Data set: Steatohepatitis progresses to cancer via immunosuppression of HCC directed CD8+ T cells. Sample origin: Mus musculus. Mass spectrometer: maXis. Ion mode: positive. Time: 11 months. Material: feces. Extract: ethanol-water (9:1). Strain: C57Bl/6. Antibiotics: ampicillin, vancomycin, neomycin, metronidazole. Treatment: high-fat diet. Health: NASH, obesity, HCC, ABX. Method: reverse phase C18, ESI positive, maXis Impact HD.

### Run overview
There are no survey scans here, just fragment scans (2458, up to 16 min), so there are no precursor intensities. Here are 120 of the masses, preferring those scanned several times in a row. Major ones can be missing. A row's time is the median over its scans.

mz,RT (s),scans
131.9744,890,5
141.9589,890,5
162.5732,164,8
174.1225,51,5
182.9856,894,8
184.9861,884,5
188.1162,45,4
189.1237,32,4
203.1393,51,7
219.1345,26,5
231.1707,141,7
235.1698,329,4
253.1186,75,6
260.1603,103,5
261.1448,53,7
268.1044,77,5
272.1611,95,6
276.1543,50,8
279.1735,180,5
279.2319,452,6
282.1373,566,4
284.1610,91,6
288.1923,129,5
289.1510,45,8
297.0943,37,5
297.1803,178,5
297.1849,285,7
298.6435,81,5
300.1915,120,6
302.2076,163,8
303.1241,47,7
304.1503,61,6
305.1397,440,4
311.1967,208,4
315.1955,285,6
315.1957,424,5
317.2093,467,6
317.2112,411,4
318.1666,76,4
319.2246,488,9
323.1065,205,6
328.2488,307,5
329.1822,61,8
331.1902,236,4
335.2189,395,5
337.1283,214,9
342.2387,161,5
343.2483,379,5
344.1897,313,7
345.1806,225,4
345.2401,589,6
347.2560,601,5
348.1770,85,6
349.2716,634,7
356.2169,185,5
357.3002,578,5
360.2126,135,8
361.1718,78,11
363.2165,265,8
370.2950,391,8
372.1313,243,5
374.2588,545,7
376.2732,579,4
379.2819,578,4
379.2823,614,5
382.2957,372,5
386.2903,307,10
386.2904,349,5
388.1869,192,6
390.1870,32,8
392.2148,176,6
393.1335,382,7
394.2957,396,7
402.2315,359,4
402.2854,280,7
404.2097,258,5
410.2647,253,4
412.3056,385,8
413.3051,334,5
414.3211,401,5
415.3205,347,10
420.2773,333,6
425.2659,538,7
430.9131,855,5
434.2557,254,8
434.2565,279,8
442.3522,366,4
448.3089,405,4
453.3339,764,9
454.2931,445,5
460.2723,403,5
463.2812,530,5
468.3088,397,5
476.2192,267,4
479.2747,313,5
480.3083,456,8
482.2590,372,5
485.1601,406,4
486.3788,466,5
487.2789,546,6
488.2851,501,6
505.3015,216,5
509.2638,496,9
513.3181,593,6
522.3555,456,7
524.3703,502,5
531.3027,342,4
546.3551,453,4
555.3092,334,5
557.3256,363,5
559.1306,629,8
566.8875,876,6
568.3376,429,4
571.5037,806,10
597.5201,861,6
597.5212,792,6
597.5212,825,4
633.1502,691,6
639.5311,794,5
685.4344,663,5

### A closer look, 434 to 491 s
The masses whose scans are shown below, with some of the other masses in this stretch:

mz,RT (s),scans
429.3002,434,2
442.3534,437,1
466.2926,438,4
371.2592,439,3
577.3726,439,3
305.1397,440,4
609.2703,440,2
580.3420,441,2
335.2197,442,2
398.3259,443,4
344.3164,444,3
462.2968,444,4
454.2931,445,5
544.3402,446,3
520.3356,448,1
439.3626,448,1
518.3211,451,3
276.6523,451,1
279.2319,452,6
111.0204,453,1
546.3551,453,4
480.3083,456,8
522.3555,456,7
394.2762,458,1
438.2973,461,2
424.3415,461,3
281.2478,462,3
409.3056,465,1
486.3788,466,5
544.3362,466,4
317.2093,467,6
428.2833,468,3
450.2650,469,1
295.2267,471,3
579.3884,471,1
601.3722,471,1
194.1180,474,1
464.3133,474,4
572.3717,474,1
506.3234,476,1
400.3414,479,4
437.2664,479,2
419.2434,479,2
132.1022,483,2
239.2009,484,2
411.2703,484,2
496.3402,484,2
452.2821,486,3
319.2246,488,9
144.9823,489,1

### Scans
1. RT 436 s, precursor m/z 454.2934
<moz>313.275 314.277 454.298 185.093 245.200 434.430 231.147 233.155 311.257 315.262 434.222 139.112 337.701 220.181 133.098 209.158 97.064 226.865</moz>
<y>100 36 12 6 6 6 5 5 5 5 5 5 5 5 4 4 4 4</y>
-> LPE 16:0, C21H44NO7P, [M+H]+; lysophosphatidylethanolamine by its class-specific fragments.
Assigned peaks: 454.298: precursor; 313.275: C19H37O3+; 311.257: C19H35O3+; 233.155: C15H21O2+; 185.093: C6H18O4P+; 139.112: C9H15O+; 97.064: C6H9O+

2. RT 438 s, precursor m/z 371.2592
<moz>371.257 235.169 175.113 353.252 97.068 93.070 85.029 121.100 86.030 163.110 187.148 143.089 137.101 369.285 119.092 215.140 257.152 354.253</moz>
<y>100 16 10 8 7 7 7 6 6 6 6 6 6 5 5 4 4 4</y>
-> Best ion formula, uncertain: C24H35O3+. A better scan would help confirm this.

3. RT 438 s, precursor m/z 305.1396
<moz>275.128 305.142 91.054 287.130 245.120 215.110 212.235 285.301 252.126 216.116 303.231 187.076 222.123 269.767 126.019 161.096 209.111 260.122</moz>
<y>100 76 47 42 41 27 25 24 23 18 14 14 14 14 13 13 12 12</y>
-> Best ion formula, uncertain: C17H21O5+.
Assigned peaks: 305.142: precursor; 287.130: C17H19O4+; 275.128: C16H19O4+; 245.120: C15H17O3+; 187.076: C12H11O2+; 161.096: C11H13O+; 91.054: C7H7+

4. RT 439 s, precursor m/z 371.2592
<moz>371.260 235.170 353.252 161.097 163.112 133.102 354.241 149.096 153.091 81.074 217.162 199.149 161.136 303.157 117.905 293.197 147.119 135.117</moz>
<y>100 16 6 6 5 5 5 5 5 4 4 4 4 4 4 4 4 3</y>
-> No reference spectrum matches. Formula: undetermined. Losses from the precursor: H2O to 353.252.

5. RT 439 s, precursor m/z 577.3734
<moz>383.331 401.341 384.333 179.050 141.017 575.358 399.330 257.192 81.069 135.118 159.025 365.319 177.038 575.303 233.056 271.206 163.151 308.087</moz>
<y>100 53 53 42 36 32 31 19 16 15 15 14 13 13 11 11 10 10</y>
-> Ion C33H53O8+, likely [M+H]+ of C33H52O8; structure open.
Assigned peaks: 401.341: C27H45O2+; 399.330: C27H43O2+; 383.331: C27H43O+; 365.319: C27H41+; 271.206: C19H27O+; 257.192: C18H25O+; 179.050: C13H7O+; 177.038: C6H9O6+; 141.017: C6H5O4+; 135.118: C10H15+; 81.069: C6H9+

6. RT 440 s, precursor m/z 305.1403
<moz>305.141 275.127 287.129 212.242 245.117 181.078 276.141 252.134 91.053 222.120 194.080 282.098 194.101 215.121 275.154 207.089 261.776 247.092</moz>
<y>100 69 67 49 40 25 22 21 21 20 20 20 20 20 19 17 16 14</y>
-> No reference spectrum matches. Formula: undetermined. Losses from the precursor: H2O to 287.129.

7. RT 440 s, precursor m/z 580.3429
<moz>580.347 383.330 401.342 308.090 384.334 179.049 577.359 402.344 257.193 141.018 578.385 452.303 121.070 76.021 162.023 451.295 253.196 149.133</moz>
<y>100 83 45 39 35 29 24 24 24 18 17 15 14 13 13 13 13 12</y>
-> Best ion formula, uncertain: C30H50N3O6S+. A better scan would help confirm this.
Chance of each structure for C30H49N3O6S [M+H]+: CC(C)=CCCC(C)=CCCC(C)=CCCC(C)=CCNC(CCC(=O)NC(CS)C(=O)NCC(=O)O)C(=O)O (0.24); CC(C)=CCCC(C)=CCCC(C)=CCCC(C)=CCSCC(NC(=O)CCC(N)C(=O)O)C(=O)NCC(=O)O (0.14); none of these (0.62)
Assigned peaks: 253.196: C19H25+; 162.023: C5H8NO3S+; 149.133: C11H17+; 141.018: C6H5O4+; 121.070: C5H13OS+; 76.021: C2H6NS+

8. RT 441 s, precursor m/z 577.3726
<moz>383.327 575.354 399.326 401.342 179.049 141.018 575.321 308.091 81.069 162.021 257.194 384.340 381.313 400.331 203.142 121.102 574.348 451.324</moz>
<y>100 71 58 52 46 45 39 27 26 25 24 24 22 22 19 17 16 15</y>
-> Best ion formula, uncertain: C33H53O8+.
Assigned peaks: 401.342: C27H45O2+; 399.326: C27H43O2+; 381.313: C27H41O+; 203.142: C14H19O+; 179.049: C13H7O+; 141.018: C6H5O4+; 121.102: C9H13+; 81.069: C6H9+

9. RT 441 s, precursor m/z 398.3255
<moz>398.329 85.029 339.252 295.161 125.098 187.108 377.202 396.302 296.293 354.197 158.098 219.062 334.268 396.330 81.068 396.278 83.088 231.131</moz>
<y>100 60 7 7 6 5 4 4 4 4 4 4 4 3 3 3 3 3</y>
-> Composition C23H44NO4+; not identified further. Class: Fatty Acyls.
Assigned peaks: 398.329: precursor; 339.252: C20H35O4+; 296.293: C19H38NO+; 158.098: C11H12N+; 125.098: C8H13O+; 85.029: C4H5O2+

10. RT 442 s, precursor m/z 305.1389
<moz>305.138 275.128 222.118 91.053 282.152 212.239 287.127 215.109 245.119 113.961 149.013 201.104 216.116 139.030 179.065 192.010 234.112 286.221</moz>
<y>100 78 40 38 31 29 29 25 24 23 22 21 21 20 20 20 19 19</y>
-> Best ion formula, uncertain: C17H21O5+.

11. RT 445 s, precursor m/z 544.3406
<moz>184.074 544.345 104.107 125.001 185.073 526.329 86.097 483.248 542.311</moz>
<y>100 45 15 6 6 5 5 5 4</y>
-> Level 3: LPC 20:4 | C28H50NO7P | [M+H]+. The chain is known only by its carbons and double bonds.
Assigned peaks: 544.345: precursor; 526.329: C28H49NO6P+; 184.074: C5H15NO4P+; 125.001: C2H6O4P+; 104.107: C5H14NO+; 86.097: C5H12N+

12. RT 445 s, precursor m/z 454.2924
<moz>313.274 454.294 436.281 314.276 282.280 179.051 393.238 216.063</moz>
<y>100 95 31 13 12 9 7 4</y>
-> [M+H]+ of LPE 16:0, C21H44NO7P (rule-based lipid annotation). The spectrum gives chain length, not branching or attachment site.
Assigned peaks: 454.294: precursor; 436.281: C21H43NO6P+; 393.238: C19H38O6P+; 313.274: C19H37O3+; 282.280: C18H36NO+; 216.063: C5H15NO6P+

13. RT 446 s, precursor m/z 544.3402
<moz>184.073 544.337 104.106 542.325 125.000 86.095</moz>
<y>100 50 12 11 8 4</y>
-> [M+H]+ of LPC 20:4, C28H50NO7P (rule-based lipid annotation). Double-bond position and branching are not determined.
Assigned peaks: 544.337: precursor; 184.073: C5H15NO4P+; 125.000: C2H6O4P+; 104.106: C5H14NO+; 86.095: C5H12N+

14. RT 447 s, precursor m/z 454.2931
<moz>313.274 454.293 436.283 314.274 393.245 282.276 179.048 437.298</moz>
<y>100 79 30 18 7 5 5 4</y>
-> Fragments are those of a lysophosphatidylethanolamine. Mass fits LPE 16:0, C21H44NO7P, as [M+H]+. Branching and the place of the chain on the backbone are not determined.
Assigned peaks: 454.293: precursor; 436.283: C21H43NO6P+; 313.274: C19H37O3+; 179.048: C6H12O4P+

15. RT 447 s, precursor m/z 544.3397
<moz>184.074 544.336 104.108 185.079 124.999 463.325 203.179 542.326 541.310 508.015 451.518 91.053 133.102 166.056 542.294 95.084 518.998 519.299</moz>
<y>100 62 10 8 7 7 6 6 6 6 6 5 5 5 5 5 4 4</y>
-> [M+H]+ of LPC 20:4, C28H50NO7P (rule-based lipid annotation).
Assigned peaks: 544.336: precursor; 203.179: C15H23+; 133.102: C10H13+; 124.999: C2H6O4P+; 104.108: C5H14NO+; 95.084: C7H11+; 91.053: C7H7+

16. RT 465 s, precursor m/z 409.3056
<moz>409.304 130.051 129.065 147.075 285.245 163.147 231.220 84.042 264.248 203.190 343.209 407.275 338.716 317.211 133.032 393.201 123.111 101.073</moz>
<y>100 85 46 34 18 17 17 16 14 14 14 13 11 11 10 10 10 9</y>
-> Composition C23H41N2O4+; not identified further.
Assigned peaks: 409.304: precursor; 317.211: C20H29O3+; 285.245: C17H33O3+; 163.147: C12H19+; 147.075: C5H11N2O3+; 130.051: C5H8NO3+; 129.065: C5H9N2O2+

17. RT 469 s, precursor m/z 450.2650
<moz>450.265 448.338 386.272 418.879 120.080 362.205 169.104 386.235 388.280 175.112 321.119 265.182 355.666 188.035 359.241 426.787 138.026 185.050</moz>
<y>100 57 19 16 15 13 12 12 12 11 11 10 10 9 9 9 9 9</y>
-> Ion C23H41NNaO4S+, likely [M+Na]+ of C23H41NO4S; structure open. This ion alone may not settle the call.
Assigned peaks: 450.265: precursor; 388.280: C22H39NNaO3+

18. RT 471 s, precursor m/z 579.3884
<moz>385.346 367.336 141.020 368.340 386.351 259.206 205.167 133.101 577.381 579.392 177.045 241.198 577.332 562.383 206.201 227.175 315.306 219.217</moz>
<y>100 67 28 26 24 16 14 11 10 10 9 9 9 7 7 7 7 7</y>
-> Composition C33H55O8+; not identified further.
Assigned peaks: 579.392: precursor; 385.346: C27H45O+; 367.336: C27H43+; 315.306: C23H39+; 259.206: C18H27O+; 241.198: C18H25+; 141.020: C6H5O4+; 133.101: C10H13+

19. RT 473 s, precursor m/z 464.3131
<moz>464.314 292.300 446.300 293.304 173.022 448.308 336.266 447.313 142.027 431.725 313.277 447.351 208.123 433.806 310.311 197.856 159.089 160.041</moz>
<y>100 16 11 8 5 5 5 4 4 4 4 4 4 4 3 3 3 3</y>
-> Composition C23H47NO6P+; not identified further. A better scan would help confirm this.

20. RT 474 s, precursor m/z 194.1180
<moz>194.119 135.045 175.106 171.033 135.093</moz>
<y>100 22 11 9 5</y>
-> Best ion formula, uncertain: C11H16NO2+.

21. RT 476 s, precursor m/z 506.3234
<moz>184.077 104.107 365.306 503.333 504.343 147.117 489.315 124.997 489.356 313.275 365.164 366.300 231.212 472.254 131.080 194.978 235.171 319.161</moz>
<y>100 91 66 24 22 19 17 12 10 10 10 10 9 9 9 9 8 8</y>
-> Best ion formula, uncertain: C25H49NO7P+.
Assigned peaks: 366.300: C22H40NO3+; 365.306: C23H41O3+; 313.275: C19H37O3+; 235.171: C15H23O2+; 231.212: C17H27+; 184.077: C12H10NO+; 147.117: C11H15+; 104.107: C5H14NO+

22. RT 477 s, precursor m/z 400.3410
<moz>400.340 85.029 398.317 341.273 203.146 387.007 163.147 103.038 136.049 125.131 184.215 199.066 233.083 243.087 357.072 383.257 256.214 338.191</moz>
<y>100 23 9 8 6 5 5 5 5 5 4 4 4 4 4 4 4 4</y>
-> Composition C23H46NO4+; not identified further. A better scan would help confirm this.

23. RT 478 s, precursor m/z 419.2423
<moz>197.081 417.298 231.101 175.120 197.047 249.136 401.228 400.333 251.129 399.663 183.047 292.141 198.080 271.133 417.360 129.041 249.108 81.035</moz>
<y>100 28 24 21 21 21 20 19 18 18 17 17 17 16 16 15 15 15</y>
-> Best ion formula, uncertain: C24H35O6+. A better scan would help confirm this. Some main peaks are unassigned, so the spectrum may be mixed.

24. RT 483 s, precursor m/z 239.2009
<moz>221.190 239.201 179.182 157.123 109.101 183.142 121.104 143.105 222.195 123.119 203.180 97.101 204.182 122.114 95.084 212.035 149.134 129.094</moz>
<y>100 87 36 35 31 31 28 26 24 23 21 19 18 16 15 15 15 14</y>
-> Ion C15H27O2+, likely [M+H]+ of C15H26O2; structure open. A better scan would help confirm this.
Assigned peaks: 239.201: precursor; 221.190: C15H25O+; 203.180: C15H23+; 179.182: C13H23+; 157.123: C9H17O2+; 149.134: C11H17+; 109.101: C8H13+; 97.101: C7H13+

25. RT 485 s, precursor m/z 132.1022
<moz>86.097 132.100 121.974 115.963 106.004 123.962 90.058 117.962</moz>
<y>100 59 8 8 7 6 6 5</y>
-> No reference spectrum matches. Candidate ion formulas, none certain: C6H14NO2+ 0.19. Losses from the precursor: CH2O2 to 86.097. Fragments with one fitting formula: 86.097 C5H12N+.

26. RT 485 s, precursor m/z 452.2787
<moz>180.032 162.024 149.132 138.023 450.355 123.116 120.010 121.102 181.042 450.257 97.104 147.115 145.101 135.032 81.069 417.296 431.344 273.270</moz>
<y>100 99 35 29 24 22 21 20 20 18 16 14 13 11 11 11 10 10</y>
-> Best ion formula, uncertain: C25H42NO4S+. A better scan would help confirm this.
Chance of each structure for C25H41NO4S [M+H]+: CC(=O)NC(CS(=O)CC=C(C)CCC=C(C)CCC=C(C)CCC=C(C)C)C(=O)O (0.17); none of these (0.83)
Assigned peaks: 180.032: C5H10NO4S+; 149.132: C11H17+; 145.101: C11H13+; 138.023: C3H8NO3S+; 123.116: C9H15+; 121.102: C9H13+; 120.010: C3H6NO2S+; 81.069: C6H9+

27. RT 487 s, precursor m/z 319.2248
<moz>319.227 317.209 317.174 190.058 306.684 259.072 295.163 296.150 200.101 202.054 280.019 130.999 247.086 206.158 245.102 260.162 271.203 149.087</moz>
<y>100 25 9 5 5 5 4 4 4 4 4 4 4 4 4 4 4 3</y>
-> Best ion formula, uncertain: C20H31O3+. A better scan would help confirm this.

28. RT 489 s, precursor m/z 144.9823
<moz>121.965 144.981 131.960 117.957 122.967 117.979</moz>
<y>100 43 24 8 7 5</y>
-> Reads as inorganic or metal-containing ion.

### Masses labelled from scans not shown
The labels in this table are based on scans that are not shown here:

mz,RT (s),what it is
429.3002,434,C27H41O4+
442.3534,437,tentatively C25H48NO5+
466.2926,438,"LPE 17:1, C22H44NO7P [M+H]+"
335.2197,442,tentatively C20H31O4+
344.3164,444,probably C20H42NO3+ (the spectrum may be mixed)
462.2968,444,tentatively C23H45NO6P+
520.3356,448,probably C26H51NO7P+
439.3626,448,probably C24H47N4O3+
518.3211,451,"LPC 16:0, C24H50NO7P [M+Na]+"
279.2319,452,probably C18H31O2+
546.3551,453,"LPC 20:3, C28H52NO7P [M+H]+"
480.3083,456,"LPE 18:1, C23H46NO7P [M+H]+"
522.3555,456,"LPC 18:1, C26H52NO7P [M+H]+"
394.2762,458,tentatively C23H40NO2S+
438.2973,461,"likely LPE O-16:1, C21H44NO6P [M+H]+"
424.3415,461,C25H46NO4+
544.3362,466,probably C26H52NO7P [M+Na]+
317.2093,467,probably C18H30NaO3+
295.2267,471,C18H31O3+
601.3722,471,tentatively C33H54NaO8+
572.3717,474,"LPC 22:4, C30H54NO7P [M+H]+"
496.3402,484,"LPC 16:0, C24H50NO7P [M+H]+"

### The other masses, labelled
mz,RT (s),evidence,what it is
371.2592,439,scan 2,tentatively C24H35O3+
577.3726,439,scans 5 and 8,probably C33H52O8 [M+H]+
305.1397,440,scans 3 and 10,tentatively C17H21O5+
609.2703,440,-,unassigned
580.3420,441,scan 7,tentatively C30H50N3O6S+
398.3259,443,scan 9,C23H44NO4+
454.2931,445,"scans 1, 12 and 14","LPE 16:0, C21H44NO7P [M+H]+"
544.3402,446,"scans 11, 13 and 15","LPC 20:4, C28H50NO7P [M+H]+"
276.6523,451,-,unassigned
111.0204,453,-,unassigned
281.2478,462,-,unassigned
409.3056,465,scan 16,C23H41N2O4+
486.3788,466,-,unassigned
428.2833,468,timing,probably [M+H]+ of the molecule that gives 450.2650 (C23H41NO4S)
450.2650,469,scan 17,probably C23H41NO4S [M+Na]+
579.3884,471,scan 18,C33H55O8+
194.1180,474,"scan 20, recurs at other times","tentatively C11H16NO2+ (perhaps background, or a peak's tail)"
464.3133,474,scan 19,probably C23H47NO6P+
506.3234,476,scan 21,tentatively C25H49NO7P+
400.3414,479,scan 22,probably C23H46NO4+
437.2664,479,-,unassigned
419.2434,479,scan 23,tentatively C24H35O6+ (the spectrum may be mixed)
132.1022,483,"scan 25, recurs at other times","unassigned (perhaps background, or a peak's tail)"
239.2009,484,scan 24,probably C15H26O2 [M+H]+
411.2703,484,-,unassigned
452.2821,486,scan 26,tentatively C25H42NO4S+
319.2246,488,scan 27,tentatively C20H31O3+
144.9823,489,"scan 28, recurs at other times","probably an inorganic or metal-containing ion (perhaps background, or a peak's tail)"

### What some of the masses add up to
- At 469 s, 2 masses probably come from one molecule, C23H41NO4S: 450.2650 [M+Na]+ and 428.2833 [M+H]+.